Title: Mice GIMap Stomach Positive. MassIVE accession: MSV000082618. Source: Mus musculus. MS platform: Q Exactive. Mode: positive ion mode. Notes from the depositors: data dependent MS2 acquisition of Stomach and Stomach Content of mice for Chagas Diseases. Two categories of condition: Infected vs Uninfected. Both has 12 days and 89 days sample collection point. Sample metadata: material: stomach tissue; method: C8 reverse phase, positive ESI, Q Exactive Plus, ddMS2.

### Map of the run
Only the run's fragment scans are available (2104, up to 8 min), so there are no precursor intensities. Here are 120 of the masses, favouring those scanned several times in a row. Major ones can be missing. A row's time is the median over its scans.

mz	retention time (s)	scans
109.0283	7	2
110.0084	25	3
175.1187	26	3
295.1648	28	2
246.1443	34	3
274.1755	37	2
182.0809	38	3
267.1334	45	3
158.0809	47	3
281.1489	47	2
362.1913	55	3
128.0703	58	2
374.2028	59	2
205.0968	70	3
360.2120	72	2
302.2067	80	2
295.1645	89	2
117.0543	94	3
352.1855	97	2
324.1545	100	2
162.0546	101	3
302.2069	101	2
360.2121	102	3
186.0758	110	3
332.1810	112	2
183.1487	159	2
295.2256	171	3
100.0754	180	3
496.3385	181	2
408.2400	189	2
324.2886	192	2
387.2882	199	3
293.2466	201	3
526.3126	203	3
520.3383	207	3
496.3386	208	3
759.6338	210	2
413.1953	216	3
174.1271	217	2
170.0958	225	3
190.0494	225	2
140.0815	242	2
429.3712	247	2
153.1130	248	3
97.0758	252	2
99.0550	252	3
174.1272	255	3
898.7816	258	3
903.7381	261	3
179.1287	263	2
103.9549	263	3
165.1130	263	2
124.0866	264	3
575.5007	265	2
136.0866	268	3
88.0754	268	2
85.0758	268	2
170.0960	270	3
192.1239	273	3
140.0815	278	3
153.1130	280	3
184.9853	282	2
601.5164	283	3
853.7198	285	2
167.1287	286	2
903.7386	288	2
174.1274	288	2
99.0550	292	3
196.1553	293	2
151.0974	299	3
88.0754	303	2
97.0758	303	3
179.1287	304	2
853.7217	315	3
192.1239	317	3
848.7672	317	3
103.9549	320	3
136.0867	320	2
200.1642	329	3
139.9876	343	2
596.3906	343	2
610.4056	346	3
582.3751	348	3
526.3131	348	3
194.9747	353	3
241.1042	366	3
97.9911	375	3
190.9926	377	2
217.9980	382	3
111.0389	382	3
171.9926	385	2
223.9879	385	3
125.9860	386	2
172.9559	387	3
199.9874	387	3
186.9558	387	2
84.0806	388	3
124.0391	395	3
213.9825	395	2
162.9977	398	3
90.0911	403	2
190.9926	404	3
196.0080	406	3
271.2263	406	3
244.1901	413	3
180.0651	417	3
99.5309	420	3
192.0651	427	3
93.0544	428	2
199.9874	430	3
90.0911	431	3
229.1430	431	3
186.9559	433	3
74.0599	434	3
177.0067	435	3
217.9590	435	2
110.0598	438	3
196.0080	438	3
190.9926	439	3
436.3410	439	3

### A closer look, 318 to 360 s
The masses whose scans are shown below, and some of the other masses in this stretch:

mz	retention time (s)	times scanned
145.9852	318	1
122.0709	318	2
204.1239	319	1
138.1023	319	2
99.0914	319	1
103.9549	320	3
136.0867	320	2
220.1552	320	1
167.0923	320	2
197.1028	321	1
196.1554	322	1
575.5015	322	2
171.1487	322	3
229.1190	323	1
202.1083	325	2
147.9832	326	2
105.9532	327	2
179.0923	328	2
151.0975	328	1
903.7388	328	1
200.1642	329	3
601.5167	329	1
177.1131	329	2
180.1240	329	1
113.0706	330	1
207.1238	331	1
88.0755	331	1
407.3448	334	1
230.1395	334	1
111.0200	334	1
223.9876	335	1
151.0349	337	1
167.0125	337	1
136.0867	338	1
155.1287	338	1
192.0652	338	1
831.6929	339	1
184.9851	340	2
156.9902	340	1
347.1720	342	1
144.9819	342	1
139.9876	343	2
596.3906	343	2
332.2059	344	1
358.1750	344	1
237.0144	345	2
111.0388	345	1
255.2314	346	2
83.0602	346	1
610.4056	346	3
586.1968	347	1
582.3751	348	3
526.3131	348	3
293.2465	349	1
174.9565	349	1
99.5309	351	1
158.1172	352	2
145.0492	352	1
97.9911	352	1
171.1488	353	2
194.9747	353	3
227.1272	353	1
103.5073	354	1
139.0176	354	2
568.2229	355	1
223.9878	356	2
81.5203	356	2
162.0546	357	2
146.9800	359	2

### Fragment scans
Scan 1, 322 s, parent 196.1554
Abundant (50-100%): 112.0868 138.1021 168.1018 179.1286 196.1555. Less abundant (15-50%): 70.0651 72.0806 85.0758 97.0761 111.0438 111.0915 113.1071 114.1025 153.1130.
The ion is C9H18N5+. Confidence 0.98.
Peak formulas, by exact mass:
70.0651: C4H8N+ loss of C5H10N4
72.0806: C4H10N+ loss of C5H8N4
85.0758: C4H9N2+ loss of C5H9N3
97.0761: C5H9N2+ loss of C4H9N3
111.0915: C6H11N2+ loss of C3H7N3
112.0868: C5H10N3+ loss of C4H8N2
113.1071: C6H13N2+ loss of C3H5N3
114.1025: C5H12N3+ loss of C4H6N2
138.1021: C7H12N3+ loss of C2H6N2
153.1130: C7H13N4+ loss of C2H5N
179.1286: C9H15N4+ loss of NH3
196.1555: C9H18N5+ precursor

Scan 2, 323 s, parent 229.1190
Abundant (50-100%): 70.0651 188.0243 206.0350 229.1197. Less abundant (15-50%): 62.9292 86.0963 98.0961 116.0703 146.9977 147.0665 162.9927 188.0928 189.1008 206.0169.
Tentative composition C11H13N6+. This spectrum alone may not be enough to confirm it.

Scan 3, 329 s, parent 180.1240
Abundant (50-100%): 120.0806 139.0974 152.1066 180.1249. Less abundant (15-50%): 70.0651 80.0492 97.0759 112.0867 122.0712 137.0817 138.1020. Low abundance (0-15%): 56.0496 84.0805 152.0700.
The ion is C8H14N5+. Confidence 0.98.
Peak formulas, by exact mass:
56.0496: C3H6N+ loss of C5H8N4
70.0651: C4H8N+ loss of C4H6N4
80.0492: C5H6N+ loss of C3H8N4
84.0805: C5H10N+ loss of C3H4N4
97.0759: C5H9N2+ loss of C3H5N3
112.0867: C5H10N3+ loss of C3H4N2
122.0712: C6H8N3+ loss of C2H6N2
137.0817: C6H9N4+ loss of C2H5N
138.1020: C7H12N3+ loss of CH2N2
139.0974: C6H11N4+ loss of C2H3N
180.1249: C8H14N5+ precursor
Structure candidates for C8H13N5 [M+H]+, most likely first:
Cc1nc(N)nc(NC2(C)CC2)n1, p=0.16
other, p=0.84

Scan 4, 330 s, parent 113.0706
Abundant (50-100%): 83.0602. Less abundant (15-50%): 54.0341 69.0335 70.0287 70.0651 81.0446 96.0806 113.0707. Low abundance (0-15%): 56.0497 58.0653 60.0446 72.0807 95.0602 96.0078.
Ion C5H9N2O+, likely [M+H]+ of C5H8N2O; structure open. Confidence 0.73.
Peak formulas, by exact mass:
54.0341: C3H4N+ loss of C2H5NO
56.0497: C3H6N+ loss of C2H3NO
58.0653: C3H8N+ loss of C2HNO
60.0446: C2H6NO+ loss of C3H3N
69.0335: C4H5O+ loss of CH4N2
70.0287: C3H4NO+ loss of C2H5N
70.0651: C4H8N+ loss of HNCO
81.0446: C4H5N2+ loss of CH4O
83.0602: C4H7N2+ loss of CH2O
95.0602: C5H7N2+ loss of H2O
113.0707: C5H9N2O+ precursor
Structure candidates for C5H8N2O [M+H]+, most likely first:
2H-pyrimidin-1-ylmethanol, OCN1C=CC=NC1, p=0.13
other, p=0.87

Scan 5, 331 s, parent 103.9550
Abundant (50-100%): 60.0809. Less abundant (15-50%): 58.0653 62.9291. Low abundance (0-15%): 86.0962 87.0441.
No confident match or formula.

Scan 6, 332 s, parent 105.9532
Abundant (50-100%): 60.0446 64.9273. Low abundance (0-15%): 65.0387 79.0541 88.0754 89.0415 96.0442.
Unassigned.

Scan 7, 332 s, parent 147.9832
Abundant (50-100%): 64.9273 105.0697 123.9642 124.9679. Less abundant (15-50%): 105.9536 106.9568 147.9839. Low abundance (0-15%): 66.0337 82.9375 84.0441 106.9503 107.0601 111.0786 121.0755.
Likely inorganic or metal-containing ion. Confidence 0.80.

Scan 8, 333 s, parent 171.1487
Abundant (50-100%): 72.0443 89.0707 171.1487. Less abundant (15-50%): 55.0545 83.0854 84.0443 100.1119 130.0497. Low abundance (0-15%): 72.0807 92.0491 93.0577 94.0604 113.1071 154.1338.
Ion C9H19N2O+, likely [M+H]+ of C9H18N2O; structure open. Confidence 0.81.
Peak formulas, by exact mass:
55.0545: C4H7+ loss of C5H12N2O
72.0443: C3H6NO+ loss of C6H13N
72.0807: C4H10N+ loss of C5H9NO
83.0854: C6H11+ loss of C3H8N2O
84.0443: C4H6NO+ loss of C5H13N
89.0707: C3H9N2O+ loss of C6H10
92.0491: C6H6N+
100.1119: C6H14N+ loss of C3H5NO
113.1071: C6H13N2+ loss of C3H6O
171.1487: C9H19N2O+ precursor

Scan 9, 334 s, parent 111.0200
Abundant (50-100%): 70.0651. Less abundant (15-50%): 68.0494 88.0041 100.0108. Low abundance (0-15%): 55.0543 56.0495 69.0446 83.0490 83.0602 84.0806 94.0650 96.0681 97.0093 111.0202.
Unknown.

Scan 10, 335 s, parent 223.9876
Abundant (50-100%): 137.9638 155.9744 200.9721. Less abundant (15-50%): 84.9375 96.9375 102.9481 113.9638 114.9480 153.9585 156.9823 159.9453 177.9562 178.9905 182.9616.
Likely inorganic or metal-containing ion. Confidence 0.80.

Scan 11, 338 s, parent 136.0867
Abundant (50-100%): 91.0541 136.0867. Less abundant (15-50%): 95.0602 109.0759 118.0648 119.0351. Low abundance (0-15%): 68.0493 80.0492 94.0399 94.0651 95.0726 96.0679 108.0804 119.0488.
The ion is C7H10N3+.

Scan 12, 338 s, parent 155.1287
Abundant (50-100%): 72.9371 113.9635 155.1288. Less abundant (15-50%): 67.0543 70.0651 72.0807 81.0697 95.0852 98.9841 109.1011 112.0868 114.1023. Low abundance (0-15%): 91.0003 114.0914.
The ion is C7H15N4+.

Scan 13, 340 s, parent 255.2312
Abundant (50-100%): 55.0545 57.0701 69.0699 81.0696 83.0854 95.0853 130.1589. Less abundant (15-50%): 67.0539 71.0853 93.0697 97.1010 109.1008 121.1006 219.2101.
Losses from the precursor: 2 H2O to 219.2101. Small ions: 109.1008 C8H13+, 97.1010 C7H13+, 95.0853 C7H11+, 83.0854 C6H11+, 81.0696 C6H9+, 71.0853 C5H11+, 69.0699 C5H9+, 67.0539 C5H7+, 57.0701 C4H9+, 55.0545 C4H7+.

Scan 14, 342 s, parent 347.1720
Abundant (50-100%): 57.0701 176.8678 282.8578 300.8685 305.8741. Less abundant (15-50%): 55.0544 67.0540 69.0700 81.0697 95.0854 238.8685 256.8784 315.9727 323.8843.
Small ions: 95.0854 C7H11+, 81.0697 C6H9+, 69.0700 C5H9+, 67.0540 C5H7+, 57.0701 C4H9+, 55.0544 C4H7+.

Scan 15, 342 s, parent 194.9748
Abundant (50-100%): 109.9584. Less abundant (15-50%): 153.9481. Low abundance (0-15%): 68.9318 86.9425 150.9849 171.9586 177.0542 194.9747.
Likely inorganic or metal-containing ion. Confidence 0.80.

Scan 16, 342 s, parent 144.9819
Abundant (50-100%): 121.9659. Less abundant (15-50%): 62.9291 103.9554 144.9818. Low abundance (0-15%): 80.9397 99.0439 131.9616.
Likely inorganic or metal-containing ion. Confidence 0.80.

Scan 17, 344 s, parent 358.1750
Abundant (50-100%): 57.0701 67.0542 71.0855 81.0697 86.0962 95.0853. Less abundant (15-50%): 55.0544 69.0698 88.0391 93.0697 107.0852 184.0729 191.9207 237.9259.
Formula candidates: C19H24N3O4+, score 0.55. If right, neutral C19H23N3O4, [M+H]+. Assuming C19H24N3O4+: assigned ions: 107.0852 C8H11+, 95.0853 C7H11+, 93.0697 C7H9+, 88.0391 C3H6NO2+, 86.0962 C5H12N+, 81.0697 C6H9+, 71.0855 C5H11+, 69.0698 C5H9+, 67.0542 C5H7+, 57.0701 C4H9+, 55.0544 C4H7+.

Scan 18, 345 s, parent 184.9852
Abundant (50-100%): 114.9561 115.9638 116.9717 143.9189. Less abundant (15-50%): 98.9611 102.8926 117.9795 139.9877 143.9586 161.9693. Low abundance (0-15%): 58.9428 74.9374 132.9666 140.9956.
Likely inorganic or metal-containing ion. Confidence 0.80.

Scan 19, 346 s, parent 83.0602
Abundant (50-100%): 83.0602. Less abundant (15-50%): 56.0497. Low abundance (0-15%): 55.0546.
Ion C4H7N2+, likely [M+H]+ of C4H6N2; structure open. This scan alone may not settle the call. Confidence 0.91.
Peak formulas, by exact mass:
56.0497: C3H6N+ loss of HCN
83.0602: C4H7N2+ precursor
Structure candidates for C4H6N2 [M+H]+, most likely first:
Fomepizole, Cc1cn[nH]c1, p=0.29
4-methylimidazole, Cc1cnc[nH]1, p=0.07
2-Methylimidazole, Cc1ncc[nH]1, p=0.07
other, p=0.57

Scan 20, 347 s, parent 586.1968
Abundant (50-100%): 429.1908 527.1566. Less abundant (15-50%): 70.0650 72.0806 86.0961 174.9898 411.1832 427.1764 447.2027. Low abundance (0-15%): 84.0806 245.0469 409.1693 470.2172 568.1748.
Small ions: 86.0961 C5H12N+, 84.0806 C5H10N+, 72.0806 C4H10N+, 70.0650 C4H8N+. Often a marker: 86.0961 (leucine or isoleucine immonium), 70.0650 (proline immonium); isomers are possible.

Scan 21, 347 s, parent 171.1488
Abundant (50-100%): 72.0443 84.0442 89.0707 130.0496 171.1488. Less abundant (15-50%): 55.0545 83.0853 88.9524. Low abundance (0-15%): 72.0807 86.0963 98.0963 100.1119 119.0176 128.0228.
[M+H]+ of C9H18N2O; a weak lead is 3-Cyclohexyl-1,1-dimethylurea, CN(C)C(=O)NC1CCCCC1 or something close to it. Confidence 0.50.
Peak formulas, by exact mass:
55.0545: C4H7+ loss of C5H12N2O
72.0443: C3H6NO+ loss of C6H13N
72.0807: C4H10N+ loss of C5H9NO
83.0853: C6H11+ loss of C3H8N2O
84.0442: C4H6NO+ loss of C5H13N
86.0963: C5H12N+ loss of C4H7NO
89.0707: C3H9N2O+ loss of C6H10
98.0963: C6H12N+ loss of C3H7NO
100.1119: C6H14N+ loss of C3H5NO
171.1488: C9H19N2O+ precursor
Structure candidates for C9H18N2O [M+H]+, most likely first:
3-Cyclohexyl-1,1-dimethylurea, CN(C)C(=O)NC1CCCCC1, p=0.39
other, p=0.61

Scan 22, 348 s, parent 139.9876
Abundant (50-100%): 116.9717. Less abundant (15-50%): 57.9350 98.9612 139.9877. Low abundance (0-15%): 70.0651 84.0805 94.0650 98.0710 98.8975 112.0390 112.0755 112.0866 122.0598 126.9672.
Likely inorganic or metal-containing ion. This scan alone may not settle the call. Confidence 0.78.

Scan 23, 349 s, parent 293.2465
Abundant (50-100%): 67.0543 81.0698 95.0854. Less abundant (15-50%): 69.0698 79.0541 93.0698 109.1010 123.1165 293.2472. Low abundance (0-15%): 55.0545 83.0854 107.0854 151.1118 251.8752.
Tentatively the lipid FA 18:3 methyl ester (C19H32O2, [M+H]+). Confidence 0.58.
Peak formulas, by exact mass:
55.0545: C4H7+
67.0543: C5H7+
69.0698: C5H9+
79.0541: C6H7+
81.0698: C6H9+
83.0854: C6H11+
93.0698: C7H9+
95.0854: C7H11+ loss of C12H22O2
107.0854: C8H11+ loss of C11H22O2
109.1010: C8H13+ loss of C11H20O2
123.1165: C9H15+ loss of C10H18O2
151.1118: C10H15O+ loss of C9H18O
293.2472: C19H33O2+ precursor

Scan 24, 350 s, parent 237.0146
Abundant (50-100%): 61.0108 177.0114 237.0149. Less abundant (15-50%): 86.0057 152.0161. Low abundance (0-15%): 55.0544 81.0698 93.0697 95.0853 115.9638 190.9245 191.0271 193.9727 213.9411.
[M+H]+ of C10H8N2OS2; best candidate, uncertain: 2-(4,5-dihydro-1,3-thiazol-2-yl)-1,3-benzothiazol-6-ol, Oc1ccc2nc(C3=NCCS3)sc2c1. Confidence 0.52. Class: Benzothiazoles.
Peak formulas, by exact mass:
61.0108: C2H5S+ loss of C8H4N2OS
86.0057: C3H4NS+ loss of C7H5NOS
152.0161: C7H6NOS+ loss of C3H3NS
177.0114: C8H5N2OS+ loss of C2H4S
191.0271: C9H7N2OS+ loss of CH2S
237.0149: C10H9N2OS2+ precursor
Structure candidates for C10H8N2OS2 [M+H]+, most likely first:
2-(4,5-dihydro-1,3-thiazol-2-yl)-1,3-benzothiazol-6-ol, Oc1ccc2nc(C3=NCCS3)sc2c1, p=0.52
other, p=0.48

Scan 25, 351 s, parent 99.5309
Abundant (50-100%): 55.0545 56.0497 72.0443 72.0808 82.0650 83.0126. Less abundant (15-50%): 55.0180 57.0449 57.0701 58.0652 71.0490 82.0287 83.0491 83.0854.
No confident match or formula.

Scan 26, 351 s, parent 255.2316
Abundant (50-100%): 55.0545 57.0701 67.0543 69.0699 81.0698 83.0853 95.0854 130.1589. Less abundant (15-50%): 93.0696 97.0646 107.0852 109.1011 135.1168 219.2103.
Losses from the precursor: 2 H2O to 219.2103. Small ions: 109.1011 C8H13+, 97.0646 C6H9O+, 95.0854 C7H11+, 83.0853 C6H11+, 81.0698 C6H9+, 69.0699 C5H9+, 67.0543 C5H7+, 57.0701 C4H9+, 55.0545 C4H7+.

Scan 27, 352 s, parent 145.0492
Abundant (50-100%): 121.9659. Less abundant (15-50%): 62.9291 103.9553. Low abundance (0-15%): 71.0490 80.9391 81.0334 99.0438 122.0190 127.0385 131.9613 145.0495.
The ion is C6H9O4+. Much of the strong signal is not assigned to this ion.

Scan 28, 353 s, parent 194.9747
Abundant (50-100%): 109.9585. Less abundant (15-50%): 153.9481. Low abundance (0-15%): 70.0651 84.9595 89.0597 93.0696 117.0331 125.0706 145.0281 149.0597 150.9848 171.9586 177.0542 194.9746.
Likely inorganic or metal-containing ion. This scan alone may not settle the call. Confidence 0.78.

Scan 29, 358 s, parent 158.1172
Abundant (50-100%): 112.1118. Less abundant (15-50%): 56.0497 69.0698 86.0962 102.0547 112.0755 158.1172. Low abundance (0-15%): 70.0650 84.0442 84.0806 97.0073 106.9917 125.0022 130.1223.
Ion C8H16NO2+, likely [M+H]+ of C8H15NO2; structure open. Confidence 0.86.
Peak formulas, by exact mass:
56.0497: C3H6N+ loss of C5H10O2
69.0698: C5H9+ loss of C3H7NO2
70.0650: C4H8N+ loss of C4H8O2
84.0442: C4H6NO+ loss of C4H10O
84.0806: C5H10N+ loss of C3H6O2
86.0962: C5H12N+ loss of C3H4O2
102.0547: C4H8NO2+ loss of C4H8
112.0755: C6H10NO+ loss of C2H6O
112.1118: C7H14N+ loss of CH2O2
130.1223: C7H16NO+ loss of CO
158.1172: C8H16NO2+ precursor
Structure candidates for C8H15NO2 [M+H]+, most likely first:
2-(ethenylamino)-4-methylpentanoic acid, C=CNC(CC(C)C)C(=O)O, p=0.13
2-methyl-4-(2-methylpropyl)-1,3-oxazolidin-5-one, CC(C)CC1NC(C)OC1=O, p=0.04
other, p=0.83

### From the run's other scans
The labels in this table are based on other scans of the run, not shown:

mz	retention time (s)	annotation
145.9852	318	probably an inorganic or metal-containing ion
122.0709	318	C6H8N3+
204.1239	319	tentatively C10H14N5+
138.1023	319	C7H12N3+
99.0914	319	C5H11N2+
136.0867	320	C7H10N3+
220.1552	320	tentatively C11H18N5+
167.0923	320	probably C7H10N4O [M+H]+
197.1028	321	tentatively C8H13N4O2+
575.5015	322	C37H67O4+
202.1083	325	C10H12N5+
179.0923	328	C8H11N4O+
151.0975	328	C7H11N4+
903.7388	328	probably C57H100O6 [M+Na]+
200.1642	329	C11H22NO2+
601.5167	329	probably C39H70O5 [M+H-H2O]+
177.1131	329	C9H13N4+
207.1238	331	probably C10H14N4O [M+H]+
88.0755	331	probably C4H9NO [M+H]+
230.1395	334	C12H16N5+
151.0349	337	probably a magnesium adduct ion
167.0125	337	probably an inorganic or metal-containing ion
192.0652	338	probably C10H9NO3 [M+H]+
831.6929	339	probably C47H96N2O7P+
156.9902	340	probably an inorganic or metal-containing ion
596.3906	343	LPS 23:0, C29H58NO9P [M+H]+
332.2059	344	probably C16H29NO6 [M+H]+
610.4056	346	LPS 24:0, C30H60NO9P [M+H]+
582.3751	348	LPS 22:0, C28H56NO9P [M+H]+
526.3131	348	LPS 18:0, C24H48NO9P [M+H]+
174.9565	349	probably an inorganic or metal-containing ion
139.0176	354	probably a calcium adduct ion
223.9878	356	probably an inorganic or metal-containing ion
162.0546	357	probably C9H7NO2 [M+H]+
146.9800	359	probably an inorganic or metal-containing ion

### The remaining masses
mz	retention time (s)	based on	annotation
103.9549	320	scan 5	unlabelled
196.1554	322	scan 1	C9H18N5+
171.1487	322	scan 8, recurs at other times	probably C9H18N2O [M+H]+ (perhaps background, or a peak's tail)
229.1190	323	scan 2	tentatively C11H13N6+
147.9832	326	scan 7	probably an inorganic or metal-containing ion
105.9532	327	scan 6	unlabelled
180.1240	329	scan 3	C8H14N5+
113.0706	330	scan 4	probably C5H8N2O [M+H]+
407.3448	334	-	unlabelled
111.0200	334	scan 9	unlabelled
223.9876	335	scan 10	probably an inorganic or metal-containing ion
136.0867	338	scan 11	probably C7H10N3+
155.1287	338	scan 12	probably C7H15N4+
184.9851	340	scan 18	probably an inorganic or metal-containing ion
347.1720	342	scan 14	unlabelled
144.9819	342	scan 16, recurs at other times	probably an inorganic or metal-containing ion (perhaps background, or a peak's tail)
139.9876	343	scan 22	probably an inorganic or metal-containing ion
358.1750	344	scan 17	unlabelled
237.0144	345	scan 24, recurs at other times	tentatively 2-(4,5-dihydro-1,3-thiazol-2-yl)-1,3-benzothiazol-6-ol, C10H8N2OS2 [M+H]+ (perhaps background, or a peak's tail)
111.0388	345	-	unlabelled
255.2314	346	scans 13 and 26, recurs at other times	unlabelled (perhaps background, or a peak's tail)
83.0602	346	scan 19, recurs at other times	probably C4H6N2 [M+H]+ (perhaps background, or a peak's tail)
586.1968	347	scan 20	unlabelled
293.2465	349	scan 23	tentatively FA 18:3 methyl ester, C19H32O2 [M+H]+
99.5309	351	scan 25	unlabelled
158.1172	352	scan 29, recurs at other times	probably C8H15NO2 [M+H]+ (perhaps background, or a peak's tail)
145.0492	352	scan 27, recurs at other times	probably C6H9O4+ (the spectrum may be mixed) (perhaps background, or a peak's tail)
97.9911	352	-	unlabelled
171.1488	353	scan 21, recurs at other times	tentatively 3-Cyclohexyl-1,1-dimethylurea or an isomer, C9H18N2O [M+H]+ (perhaps background, or a peak's tail)
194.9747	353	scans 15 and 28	probably an inorganic or metal-containing ion
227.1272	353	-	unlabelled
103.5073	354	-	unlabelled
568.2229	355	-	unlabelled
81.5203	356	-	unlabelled